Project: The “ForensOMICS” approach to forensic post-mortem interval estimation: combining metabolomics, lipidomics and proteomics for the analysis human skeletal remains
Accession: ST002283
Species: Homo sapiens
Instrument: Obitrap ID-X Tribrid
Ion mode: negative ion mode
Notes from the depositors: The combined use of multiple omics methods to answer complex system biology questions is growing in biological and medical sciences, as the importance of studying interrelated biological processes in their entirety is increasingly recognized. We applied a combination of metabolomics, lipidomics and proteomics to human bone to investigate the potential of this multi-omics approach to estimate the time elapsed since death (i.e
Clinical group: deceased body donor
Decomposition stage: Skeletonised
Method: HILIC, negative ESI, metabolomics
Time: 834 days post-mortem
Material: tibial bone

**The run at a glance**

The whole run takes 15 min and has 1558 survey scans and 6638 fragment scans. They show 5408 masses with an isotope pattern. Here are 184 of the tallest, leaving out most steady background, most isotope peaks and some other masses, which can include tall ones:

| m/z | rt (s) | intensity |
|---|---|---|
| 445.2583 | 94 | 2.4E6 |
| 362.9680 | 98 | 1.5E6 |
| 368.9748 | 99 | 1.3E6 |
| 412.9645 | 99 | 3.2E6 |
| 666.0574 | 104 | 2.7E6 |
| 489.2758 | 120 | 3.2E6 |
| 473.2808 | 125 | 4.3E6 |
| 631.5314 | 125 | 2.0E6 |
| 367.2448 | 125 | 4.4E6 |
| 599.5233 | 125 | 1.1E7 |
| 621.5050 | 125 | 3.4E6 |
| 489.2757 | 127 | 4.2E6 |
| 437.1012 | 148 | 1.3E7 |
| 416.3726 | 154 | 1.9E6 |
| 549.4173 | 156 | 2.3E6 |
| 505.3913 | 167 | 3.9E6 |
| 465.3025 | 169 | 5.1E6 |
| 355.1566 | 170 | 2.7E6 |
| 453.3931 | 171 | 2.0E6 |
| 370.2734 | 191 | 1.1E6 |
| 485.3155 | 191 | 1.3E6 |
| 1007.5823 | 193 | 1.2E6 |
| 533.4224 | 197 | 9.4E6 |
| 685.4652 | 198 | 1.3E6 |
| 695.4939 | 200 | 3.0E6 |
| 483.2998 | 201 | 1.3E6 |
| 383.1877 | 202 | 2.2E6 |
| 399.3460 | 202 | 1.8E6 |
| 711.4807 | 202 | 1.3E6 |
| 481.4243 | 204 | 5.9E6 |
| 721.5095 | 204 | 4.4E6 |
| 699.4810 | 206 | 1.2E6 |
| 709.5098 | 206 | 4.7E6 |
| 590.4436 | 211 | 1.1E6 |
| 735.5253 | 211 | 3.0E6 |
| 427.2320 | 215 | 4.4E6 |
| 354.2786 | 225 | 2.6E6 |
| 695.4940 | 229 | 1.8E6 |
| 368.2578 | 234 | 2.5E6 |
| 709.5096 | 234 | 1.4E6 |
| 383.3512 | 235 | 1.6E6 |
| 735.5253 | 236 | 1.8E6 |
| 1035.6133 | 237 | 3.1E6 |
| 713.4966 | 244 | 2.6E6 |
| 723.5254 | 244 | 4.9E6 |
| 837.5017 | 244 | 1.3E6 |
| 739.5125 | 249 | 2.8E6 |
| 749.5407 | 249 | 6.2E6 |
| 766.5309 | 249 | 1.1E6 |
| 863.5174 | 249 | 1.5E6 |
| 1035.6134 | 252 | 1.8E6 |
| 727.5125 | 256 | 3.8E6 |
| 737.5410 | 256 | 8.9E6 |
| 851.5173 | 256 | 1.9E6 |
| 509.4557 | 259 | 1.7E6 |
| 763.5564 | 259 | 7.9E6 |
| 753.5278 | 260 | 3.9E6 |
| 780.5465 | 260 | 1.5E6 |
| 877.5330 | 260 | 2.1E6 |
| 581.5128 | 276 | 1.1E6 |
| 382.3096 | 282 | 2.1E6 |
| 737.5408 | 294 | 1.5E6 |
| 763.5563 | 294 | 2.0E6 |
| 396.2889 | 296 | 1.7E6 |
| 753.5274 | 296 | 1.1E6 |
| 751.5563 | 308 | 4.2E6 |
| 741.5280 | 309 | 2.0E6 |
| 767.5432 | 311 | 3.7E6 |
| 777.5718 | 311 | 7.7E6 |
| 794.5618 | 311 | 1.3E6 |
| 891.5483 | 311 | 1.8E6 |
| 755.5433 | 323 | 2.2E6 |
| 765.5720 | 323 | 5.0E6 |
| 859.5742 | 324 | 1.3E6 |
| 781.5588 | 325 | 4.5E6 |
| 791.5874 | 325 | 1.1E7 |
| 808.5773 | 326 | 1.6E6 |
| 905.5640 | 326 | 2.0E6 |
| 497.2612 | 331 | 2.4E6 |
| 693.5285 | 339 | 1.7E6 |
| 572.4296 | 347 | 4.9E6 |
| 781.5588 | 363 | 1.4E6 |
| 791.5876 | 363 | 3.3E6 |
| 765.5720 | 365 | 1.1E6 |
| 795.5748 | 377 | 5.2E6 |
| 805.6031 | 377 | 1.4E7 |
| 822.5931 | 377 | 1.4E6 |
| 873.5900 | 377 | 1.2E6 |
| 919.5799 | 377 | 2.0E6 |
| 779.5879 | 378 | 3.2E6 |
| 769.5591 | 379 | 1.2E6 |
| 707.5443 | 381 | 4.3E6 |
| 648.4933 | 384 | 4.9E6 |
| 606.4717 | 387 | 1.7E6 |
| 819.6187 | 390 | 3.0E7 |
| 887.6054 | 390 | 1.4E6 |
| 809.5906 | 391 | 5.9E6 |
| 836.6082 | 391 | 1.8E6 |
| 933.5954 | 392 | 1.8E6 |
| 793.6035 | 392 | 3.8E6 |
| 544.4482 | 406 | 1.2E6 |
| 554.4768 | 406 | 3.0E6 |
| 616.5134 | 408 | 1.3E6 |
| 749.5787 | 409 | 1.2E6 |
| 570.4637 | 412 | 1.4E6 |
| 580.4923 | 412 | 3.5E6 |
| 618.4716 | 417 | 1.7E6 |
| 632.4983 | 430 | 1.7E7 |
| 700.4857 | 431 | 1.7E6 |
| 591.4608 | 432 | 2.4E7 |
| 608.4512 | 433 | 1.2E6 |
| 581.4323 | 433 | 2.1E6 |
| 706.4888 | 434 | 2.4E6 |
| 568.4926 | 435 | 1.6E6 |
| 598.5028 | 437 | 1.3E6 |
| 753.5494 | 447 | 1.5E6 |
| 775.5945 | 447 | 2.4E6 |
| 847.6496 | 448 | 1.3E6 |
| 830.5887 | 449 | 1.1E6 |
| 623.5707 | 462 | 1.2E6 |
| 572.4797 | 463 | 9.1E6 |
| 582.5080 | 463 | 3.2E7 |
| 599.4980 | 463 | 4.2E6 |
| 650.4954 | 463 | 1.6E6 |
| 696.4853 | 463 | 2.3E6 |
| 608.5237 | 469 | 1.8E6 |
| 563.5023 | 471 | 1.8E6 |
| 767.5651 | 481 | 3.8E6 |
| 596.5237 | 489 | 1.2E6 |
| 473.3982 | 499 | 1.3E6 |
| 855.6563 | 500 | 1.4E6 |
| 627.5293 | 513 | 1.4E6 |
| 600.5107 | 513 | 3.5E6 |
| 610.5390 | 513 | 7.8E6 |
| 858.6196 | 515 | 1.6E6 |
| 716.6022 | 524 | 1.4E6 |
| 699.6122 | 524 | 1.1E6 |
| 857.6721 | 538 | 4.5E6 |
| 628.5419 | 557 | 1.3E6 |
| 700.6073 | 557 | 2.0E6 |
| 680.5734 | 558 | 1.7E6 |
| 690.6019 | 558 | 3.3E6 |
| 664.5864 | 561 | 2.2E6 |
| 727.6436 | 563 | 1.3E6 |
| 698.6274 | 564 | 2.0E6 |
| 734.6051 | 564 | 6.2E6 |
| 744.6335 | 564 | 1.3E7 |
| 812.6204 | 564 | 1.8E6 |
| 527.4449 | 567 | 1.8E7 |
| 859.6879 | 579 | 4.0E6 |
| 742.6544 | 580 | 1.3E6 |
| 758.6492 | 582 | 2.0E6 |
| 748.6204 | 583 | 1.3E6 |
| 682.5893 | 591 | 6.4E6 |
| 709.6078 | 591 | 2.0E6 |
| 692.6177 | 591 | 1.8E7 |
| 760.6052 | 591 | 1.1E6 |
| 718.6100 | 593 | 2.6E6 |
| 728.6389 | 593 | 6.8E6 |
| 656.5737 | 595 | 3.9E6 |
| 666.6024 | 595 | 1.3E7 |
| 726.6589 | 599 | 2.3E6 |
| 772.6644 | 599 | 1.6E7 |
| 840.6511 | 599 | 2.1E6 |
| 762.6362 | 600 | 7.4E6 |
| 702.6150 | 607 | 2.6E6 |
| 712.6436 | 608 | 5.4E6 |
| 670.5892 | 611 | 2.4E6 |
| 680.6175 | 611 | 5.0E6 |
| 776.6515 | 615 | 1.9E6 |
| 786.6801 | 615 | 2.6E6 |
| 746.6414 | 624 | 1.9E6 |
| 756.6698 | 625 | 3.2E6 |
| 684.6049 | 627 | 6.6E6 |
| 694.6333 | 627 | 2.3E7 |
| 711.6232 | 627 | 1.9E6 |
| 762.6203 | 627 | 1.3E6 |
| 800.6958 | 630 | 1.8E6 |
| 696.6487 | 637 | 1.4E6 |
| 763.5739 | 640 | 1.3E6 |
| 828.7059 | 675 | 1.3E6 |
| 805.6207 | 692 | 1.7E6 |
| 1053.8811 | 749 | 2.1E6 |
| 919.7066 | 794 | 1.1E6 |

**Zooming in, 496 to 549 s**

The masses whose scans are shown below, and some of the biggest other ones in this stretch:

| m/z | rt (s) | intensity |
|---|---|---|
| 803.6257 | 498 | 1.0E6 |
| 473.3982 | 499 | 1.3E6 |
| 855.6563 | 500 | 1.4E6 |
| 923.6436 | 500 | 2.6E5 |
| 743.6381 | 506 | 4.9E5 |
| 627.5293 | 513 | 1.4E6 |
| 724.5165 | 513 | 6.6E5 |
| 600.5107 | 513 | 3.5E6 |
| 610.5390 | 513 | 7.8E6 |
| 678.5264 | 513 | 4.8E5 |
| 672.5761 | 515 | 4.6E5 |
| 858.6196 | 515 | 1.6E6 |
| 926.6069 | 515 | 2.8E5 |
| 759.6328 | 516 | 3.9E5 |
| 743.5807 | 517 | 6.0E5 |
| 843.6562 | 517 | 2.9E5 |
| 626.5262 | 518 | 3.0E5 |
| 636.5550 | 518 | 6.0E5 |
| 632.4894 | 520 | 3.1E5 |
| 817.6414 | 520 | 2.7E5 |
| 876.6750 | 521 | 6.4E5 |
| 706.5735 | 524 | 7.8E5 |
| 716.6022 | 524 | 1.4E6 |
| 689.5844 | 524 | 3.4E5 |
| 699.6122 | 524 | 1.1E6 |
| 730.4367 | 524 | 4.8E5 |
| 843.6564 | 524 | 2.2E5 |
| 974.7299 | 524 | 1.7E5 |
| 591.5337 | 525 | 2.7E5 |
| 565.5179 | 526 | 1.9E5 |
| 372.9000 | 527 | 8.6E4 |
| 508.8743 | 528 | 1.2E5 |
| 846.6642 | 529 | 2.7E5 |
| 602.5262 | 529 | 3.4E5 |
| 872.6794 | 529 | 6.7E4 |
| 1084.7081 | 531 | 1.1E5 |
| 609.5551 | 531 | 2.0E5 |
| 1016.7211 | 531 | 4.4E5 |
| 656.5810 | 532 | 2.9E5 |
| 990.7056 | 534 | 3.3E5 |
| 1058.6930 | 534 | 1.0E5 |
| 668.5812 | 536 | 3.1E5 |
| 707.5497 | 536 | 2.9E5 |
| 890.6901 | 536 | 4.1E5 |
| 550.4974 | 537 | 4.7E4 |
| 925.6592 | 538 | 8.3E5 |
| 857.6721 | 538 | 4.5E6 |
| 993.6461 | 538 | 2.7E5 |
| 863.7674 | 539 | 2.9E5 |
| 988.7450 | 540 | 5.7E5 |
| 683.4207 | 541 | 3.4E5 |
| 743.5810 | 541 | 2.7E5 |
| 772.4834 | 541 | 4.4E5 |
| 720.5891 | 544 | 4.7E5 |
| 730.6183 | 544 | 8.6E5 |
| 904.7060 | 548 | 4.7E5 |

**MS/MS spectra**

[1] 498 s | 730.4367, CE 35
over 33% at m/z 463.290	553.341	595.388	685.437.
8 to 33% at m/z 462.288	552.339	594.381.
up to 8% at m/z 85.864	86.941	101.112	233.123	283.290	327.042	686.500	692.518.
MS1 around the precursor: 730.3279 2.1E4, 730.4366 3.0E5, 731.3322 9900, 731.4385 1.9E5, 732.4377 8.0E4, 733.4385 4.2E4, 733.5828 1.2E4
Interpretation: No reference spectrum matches. Tentative formulas, best first: C37H64NO13-, score 0.46.

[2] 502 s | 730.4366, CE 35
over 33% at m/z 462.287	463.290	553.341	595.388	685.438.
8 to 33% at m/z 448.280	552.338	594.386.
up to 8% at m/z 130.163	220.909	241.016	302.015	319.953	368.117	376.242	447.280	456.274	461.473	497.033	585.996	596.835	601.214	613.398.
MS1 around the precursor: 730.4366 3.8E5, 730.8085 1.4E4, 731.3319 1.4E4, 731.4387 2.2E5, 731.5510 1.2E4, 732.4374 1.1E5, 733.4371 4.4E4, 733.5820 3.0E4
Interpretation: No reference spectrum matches. Tentative formulas, best first: C37H64NO13-, score 0.22.

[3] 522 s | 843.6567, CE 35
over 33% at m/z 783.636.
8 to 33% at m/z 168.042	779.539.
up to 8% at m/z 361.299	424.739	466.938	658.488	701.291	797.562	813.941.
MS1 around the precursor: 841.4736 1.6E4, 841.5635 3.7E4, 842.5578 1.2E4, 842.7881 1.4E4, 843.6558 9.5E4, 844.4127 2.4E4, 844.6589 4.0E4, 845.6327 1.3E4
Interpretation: Fragments are those of a sphingomyelin. Mass fits SM 41:2;O2, C46H91N2O6P, as [M+HCOO]-.
Annotated peaks:
168.042 = C4H11NO4P-
783.636 = C45H88N2O6P- (loss of C2H4O2)

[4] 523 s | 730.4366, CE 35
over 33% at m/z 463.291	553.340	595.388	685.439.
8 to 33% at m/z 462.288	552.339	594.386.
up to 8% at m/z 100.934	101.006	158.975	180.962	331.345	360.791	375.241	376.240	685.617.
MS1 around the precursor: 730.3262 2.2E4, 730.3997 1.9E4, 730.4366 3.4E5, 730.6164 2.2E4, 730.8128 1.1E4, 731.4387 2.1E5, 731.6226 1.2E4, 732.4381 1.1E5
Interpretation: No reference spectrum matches. Tentative formulas, best first: C37H64NO13-, score 0.50.

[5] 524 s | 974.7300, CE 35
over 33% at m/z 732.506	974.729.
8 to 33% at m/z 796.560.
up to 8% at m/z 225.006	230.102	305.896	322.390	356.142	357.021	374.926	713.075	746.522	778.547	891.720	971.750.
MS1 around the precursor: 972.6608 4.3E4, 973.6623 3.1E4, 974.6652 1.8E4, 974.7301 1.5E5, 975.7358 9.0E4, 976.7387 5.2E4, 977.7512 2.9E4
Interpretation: Best ion formula, uncertain: C58H101O11-. The selected precursor is its M+1 isotope peak.

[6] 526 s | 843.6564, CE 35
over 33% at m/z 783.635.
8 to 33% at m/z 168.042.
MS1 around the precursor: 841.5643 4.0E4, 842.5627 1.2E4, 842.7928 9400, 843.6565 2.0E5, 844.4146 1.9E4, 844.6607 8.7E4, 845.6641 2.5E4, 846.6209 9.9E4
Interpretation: Lipid: SM 41:2;O2 (C46H91N2O6P, [M+HCOO]-).
Annotated peaks:
168.042 = C4H11NO4P-
783.635 = C45H88N2O6P- (loss of C2H4O2)

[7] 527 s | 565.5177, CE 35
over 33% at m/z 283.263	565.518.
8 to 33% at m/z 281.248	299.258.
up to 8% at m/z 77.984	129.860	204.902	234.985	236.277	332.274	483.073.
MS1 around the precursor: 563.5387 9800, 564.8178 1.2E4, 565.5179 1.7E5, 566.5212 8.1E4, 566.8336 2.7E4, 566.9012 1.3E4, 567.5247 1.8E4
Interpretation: [M-H]- of C36H70O4; a weak lead is CCCCCCCCCCCCCCCCCC(=O)OC(CCCCC)CCCCCCCCCCCC(=O)O or something close to it. Estimated probability 0.51. Class: Fatty Acyls.
Annotated peaks:
281.248 = C18H33O2-
283.263 = C18H35O2-
299.258 = C18H35O3-
565.518 = C36H69O4- precursor

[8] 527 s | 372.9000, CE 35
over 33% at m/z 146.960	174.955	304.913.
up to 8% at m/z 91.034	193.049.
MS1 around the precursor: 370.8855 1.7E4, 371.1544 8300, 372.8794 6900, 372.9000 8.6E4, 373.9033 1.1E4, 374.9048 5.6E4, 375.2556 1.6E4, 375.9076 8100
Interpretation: Reads as inorganic or metal-containing ion. Estimated probability 0.80.

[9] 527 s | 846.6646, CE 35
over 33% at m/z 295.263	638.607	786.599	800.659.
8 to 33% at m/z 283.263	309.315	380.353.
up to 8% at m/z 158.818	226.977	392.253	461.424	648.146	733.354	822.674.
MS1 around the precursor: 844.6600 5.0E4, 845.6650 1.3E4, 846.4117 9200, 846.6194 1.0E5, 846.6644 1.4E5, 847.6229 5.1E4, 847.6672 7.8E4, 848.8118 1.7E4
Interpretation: The ion is C47H92NO11-. Estimated probability 0.98.
Annotated peaks:
283.263 = C18H35O2-
295.263 = C19H35O2-
309.315 = C21H41O-
380.353 = C24H46NO2-
638.607 = C40H80NO4-
786.599 = C44H84NO10- (loss of C3H8O)
800.659 = C46H90NO9- (loss of CH2O2)

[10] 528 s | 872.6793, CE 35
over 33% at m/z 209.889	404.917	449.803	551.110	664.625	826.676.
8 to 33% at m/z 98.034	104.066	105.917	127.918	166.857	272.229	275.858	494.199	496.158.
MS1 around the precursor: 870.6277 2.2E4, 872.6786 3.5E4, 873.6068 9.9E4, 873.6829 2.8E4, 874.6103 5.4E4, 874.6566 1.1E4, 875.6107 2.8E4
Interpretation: Best ion formula, uncertain: C49H94NO11-. A better scan would help confirm this. Much of the strong signal is not assigned to this ion.

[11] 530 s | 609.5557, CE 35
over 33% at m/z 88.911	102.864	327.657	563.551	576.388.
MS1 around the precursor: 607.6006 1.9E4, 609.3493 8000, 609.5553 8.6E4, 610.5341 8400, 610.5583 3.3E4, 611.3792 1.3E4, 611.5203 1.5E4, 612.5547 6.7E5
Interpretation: Best ion formula, uncertain: C37H73N2O4-. Much of the strong signal is not assigned to this ion.

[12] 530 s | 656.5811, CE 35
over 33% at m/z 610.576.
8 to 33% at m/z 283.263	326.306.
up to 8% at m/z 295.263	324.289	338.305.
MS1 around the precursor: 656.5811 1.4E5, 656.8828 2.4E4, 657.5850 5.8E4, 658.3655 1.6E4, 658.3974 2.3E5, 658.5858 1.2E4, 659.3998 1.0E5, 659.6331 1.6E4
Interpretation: The ion is C39H78NO6-. Estimated probability 1.00.
Annotated peaks:
283.263 = C18H35O2-
295.263 = C19H35O2-
324.289 = C20H38NO2-
326.306 = C20H40NO2-
338.305 = C21H40NO2-
610.576 = C38H76NO4- (loss of CH2O2)

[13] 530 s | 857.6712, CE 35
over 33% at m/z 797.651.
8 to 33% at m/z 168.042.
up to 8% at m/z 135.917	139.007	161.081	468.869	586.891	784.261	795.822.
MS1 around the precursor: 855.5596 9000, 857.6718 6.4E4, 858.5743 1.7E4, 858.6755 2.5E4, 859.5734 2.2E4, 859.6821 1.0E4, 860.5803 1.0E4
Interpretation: Fragments are those of a sphingomyelin. Mass fits SM 42:2;O2, C47H93N2O6P, as [M+HCOO]-.
Annotated peaks:
161.081 = C7H13O4-
168.042 = C4H11NO4P-
797.651 = C46H90N2O6P- (loss of C2H4O2)

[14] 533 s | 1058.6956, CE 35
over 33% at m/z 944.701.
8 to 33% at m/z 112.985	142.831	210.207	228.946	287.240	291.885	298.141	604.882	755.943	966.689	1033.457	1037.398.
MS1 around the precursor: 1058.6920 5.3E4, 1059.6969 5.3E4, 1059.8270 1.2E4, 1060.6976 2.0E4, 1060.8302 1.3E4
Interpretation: Best ion formula, uncertain: C54H101NNaO17-. Another ion of the same compound would help confirm this. Estimated probability 0.52.
Annotated peaks:
112.985 = C2H2NaO4-
287.240 = C20H31O-

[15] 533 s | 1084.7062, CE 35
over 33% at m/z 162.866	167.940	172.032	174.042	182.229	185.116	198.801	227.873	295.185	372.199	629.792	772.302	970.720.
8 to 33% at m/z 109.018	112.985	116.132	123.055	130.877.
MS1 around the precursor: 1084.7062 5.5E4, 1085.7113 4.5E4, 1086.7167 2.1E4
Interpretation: Best ion formula, uncertain: C56H103NNaO17-. Another ion of the same compound would help confirm this.

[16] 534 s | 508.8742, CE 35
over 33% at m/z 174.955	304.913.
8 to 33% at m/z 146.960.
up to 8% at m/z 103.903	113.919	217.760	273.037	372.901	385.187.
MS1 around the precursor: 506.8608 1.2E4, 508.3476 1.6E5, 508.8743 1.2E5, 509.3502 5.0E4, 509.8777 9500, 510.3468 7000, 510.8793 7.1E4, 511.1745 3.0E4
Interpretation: Reads as inorganic or metal-containing ion. Estimated probability 0.80. The spectrum may be mixed.

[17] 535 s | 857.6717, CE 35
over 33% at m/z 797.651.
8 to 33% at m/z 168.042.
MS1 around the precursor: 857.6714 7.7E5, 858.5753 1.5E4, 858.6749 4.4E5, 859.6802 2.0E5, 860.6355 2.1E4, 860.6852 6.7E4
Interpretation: Lipid SM 42:2;O2 (C47H93N2O6P, [M+HCOO]-); chains and positions are not fixed. Estimated probability 0.99.
Annotated peaks:
168.042 = C4H11NO4P-
797.651 = C46H90N2O6P- (loss of C2H4O2)

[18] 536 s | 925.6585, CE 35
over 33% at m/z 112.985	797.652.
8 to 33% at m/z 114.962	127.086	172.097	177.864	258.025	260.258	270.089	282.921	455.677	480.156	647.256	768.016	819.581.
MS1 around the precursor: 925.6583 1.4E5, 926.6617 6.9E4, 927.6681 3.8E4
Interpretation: Comes out with scan 13, and together they fit one molecule, C47H93N2O6P, as [M+HCOO]- there and [M+HCOO+HCOONa]- here. That would make the ion C49H95N2NaO10P-.
Annotated peaks:
112.985 = C2H2NaO4-
127.086 = C6H11N2O-
172.097 = C8H14NO3-
260.258 = C15H34NO2-

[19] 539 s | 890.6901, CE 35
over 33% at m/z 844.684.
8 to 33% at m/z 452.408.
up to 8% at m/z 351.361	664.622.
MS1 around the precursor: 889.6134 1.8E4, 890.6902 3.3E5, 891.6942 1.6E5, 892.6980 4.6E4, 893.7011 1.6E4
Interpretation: The ion is C49H96NO12-. Estimated probability 0.99.
Annotated peaks:
351.361 = C24H47O-
452.408 = C28H54NO3-
664.622 = C42H82NO4-
844.684 = C48H94NO10- (loss of CH2O2)

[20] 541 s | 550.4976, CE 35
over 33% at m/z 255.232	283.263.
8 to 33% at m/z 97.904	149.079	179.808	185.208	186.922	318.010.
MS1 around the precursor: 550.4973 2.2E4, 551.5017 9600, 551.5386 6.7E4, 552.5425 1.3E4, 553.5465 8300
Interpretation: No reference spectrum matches. Tentative formulas, best first: C31H69NO4P-, score 0.30.

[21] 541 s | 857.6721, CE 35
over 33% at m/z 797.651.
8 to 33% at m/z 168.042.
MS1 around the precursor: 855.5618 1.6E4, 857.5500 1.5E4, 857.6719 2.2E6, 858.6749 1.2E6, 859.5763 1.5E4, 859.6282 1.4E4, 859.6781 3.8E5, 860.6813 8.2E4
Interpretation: Lipid SM 42:2;O2 (C47H93N2O6P, [M+HCOO]-); chains and positions are not fixed. Estimated probability 1.00.
Annotated peaks:
168.042 = C4H11NO4P-
797.651 = C46H90N2O6P- (loss of C2H4O2)

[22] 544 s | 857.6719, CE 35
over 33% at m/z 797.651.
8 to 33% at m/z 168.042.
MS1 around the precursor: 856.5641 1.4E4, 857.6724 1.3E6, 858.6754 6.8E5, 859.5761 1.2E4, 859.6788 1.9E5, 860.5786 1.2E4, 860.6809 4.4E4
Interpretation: Lipid SM 42:2;O2 (C47H93N2O6P, [M+HCOO]-); chains and positions are not fixed. Estimated probability 1.00.
Annotated peaks:
168.042 = C4H11NO4P-
797.651 = C46H90N2O6P- (loss of C2H4O2)

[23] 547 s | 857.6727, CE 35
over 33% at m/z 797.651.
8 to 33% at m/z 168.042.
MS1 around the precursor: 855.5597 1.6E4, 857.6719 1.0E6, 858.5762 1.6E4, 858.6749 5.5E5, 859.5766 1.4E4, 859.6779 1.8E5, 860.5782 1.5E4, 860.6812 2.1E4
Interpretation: Lipid SM 42:2;O2 (C47H93N2O6P, [M+HCOO]-); chains and positions are not fixed. Estimated probability 1.00.
Annotated peaks:
168.042 = C4H11NO4P-
797.651 = C46H90N2O6P- (loss of C2H4O2)

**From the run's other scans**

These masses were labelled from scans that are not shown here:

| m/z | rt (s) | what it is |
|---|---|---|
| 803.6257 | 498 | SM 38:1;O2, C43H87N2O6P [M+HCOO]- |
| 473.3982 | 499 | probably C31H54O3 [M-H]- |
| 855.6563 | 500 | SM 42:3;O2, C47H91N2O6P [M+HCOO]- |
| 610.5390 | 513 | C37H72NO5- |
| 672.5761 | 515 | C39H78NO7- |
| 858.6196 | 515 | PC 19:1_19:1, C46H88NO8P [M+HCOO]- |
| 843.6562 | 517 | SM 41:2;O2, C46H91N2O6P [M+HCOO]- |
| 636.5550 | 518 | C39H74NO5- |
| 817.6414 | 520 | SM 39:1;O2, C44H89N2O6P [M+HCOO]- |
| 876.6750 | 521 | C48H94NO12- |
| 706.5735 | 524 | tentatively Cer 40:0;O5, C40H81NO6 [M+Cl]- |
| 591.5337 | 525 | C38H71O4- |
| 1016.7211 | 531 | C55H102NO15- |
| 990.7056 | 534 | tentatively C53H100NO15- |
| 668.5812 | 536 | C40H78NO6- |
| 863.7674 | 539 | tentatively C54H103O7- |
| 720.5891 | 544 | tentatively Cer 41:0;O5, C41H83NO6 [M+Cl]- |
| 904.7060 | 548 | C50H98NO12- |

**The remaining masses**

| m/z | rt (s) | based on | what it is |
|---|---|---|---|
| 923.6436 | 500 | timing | probably [M+HCOO+HCOONa]- of the molecule that gives 855.6563 (SM 42:3;O2) |
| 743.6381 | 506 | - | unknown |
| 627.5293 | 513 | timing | probably [M+NO3]- of the molecule that gives 610.5390 (C36H71NO3) |
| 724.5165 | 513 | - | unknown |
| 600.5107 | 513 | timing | probably [M+Cl]- of the molecule that gives 610.5390 (C36H71NO3) |
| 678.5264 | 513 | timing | probably [M+HCOO+HCOONa]- of the molecule that gives 610.5390 (C36H71NO3) |
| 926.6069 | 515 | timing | probably [M+HCOO+HCOONa]- of the molecule that gives 858.6196 (PC 19:1_19:1) |
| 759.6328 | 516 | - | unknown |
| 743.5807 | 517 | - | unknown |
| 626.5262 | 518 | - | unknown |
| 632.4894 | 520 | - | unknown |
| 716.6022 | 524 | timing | probably [M+HCOO]- of the molecule that gives 706.5735 (tentatively Cer 40:0;O5) |
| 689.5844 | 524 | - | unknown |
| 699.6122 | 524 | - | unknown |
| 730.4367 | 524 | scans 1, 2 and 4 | unknown |
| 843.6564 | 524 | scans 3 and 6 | SM 41:2;O2, C46H91N2O6P [M+HCOO]- |
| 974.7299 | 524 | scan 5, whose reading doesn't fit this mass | unknown |
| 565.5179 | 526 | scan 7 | tentatively CCCCCCCCCCCCCCCCCC(=O)OC(CCCCC)CCCCCCCCCCCC(=O)O or an isomer, C36H70O4 [M-H]- |
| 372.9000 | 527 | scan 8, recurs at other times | probably an inorganic or metal-containing ion (perhaps background, or a peak's tail) |
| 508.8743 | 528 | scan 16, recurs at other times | probably an inorganic or metal-containing ion (perhaps background, or a peak's tail) |
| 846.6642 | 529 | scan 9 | C47H92NO11- |
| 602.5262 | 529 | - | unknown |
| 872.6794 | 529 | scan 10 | tentatively C49H94NO11- (the spectrum may be mixed) |
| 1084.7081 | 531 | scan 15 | tentatively C56H103NNaO17- |
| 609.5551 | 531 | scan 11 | tentatively C37H73N2O4- (the spectrum may be mixed) |
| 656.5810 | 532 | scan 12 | C39H78NO6- |
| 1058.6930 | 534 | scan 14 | tentatively C54H101NNaO17- |
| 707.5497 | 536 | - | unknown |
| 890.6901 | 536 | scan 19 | C49H96NO12- |
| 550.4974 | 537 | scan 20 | unknown |
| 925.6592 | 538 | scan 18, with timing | probably [M+HCOO+HCOONa]- of the molecule that gives 857.6721 (SM 42:2;O2) |
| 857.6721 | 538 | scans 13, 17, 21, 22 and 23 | SM 42:2;O2, C47H93N2O6P [M+HCOO]- |
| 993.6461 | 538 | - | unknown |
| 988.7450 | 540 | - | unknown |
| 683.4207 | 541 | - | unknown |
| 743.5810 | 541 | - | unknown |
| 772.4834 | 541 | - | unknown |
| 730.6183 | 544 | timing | probably [M+HCOO]- of the molecule that gives 720.5891 (tentatively Cer 41:0;O5) |

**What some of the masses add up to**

- At 500 s, 2 masses probably come from one molecule, SM 42:3;O2 (C47H91N2O6P): 855.6563 [M+HCOO]- and 923.6436 [M+HCOO+HCOONa]-.
- At 513 s, 4 masses probably come from one molecule, C36H71NO3: 610.5390 [M+HCOO]-, 600.5107 [M+Cl]-, 627.5293 [M+NO3]- and 678.5264 [M+HCOO+HCOONa]-.
- At 515 s, 2 masses probably come from one molecule, PC 19:1_19:1 (C46H88NO8P): 858.6196 [M+HCOO]- and 926.6069 [M+HCOO+HCOONa]-.
- At 524 s, 2 masses probably come from one molecule, tentatively Cer 40:0;O5 (C40H81NO6): 706.5735 [M+Cl]- and 716.6022 [M+HCOO]-.
- At 538 s, 2 masses probably come from one molecule, SM 42:2;O2 (C47H93N2O6P): 857.6721 [M+HCOO]- and 925.6592 [M+HCOO+HCOONa]-.
- At 544 s, 2 masses probably come from one molecule, tentatively Cer 41:0;O5 (C41H83NO6): 720.5891 [M+Cl]- and 730.6183 [M+HCOO]-.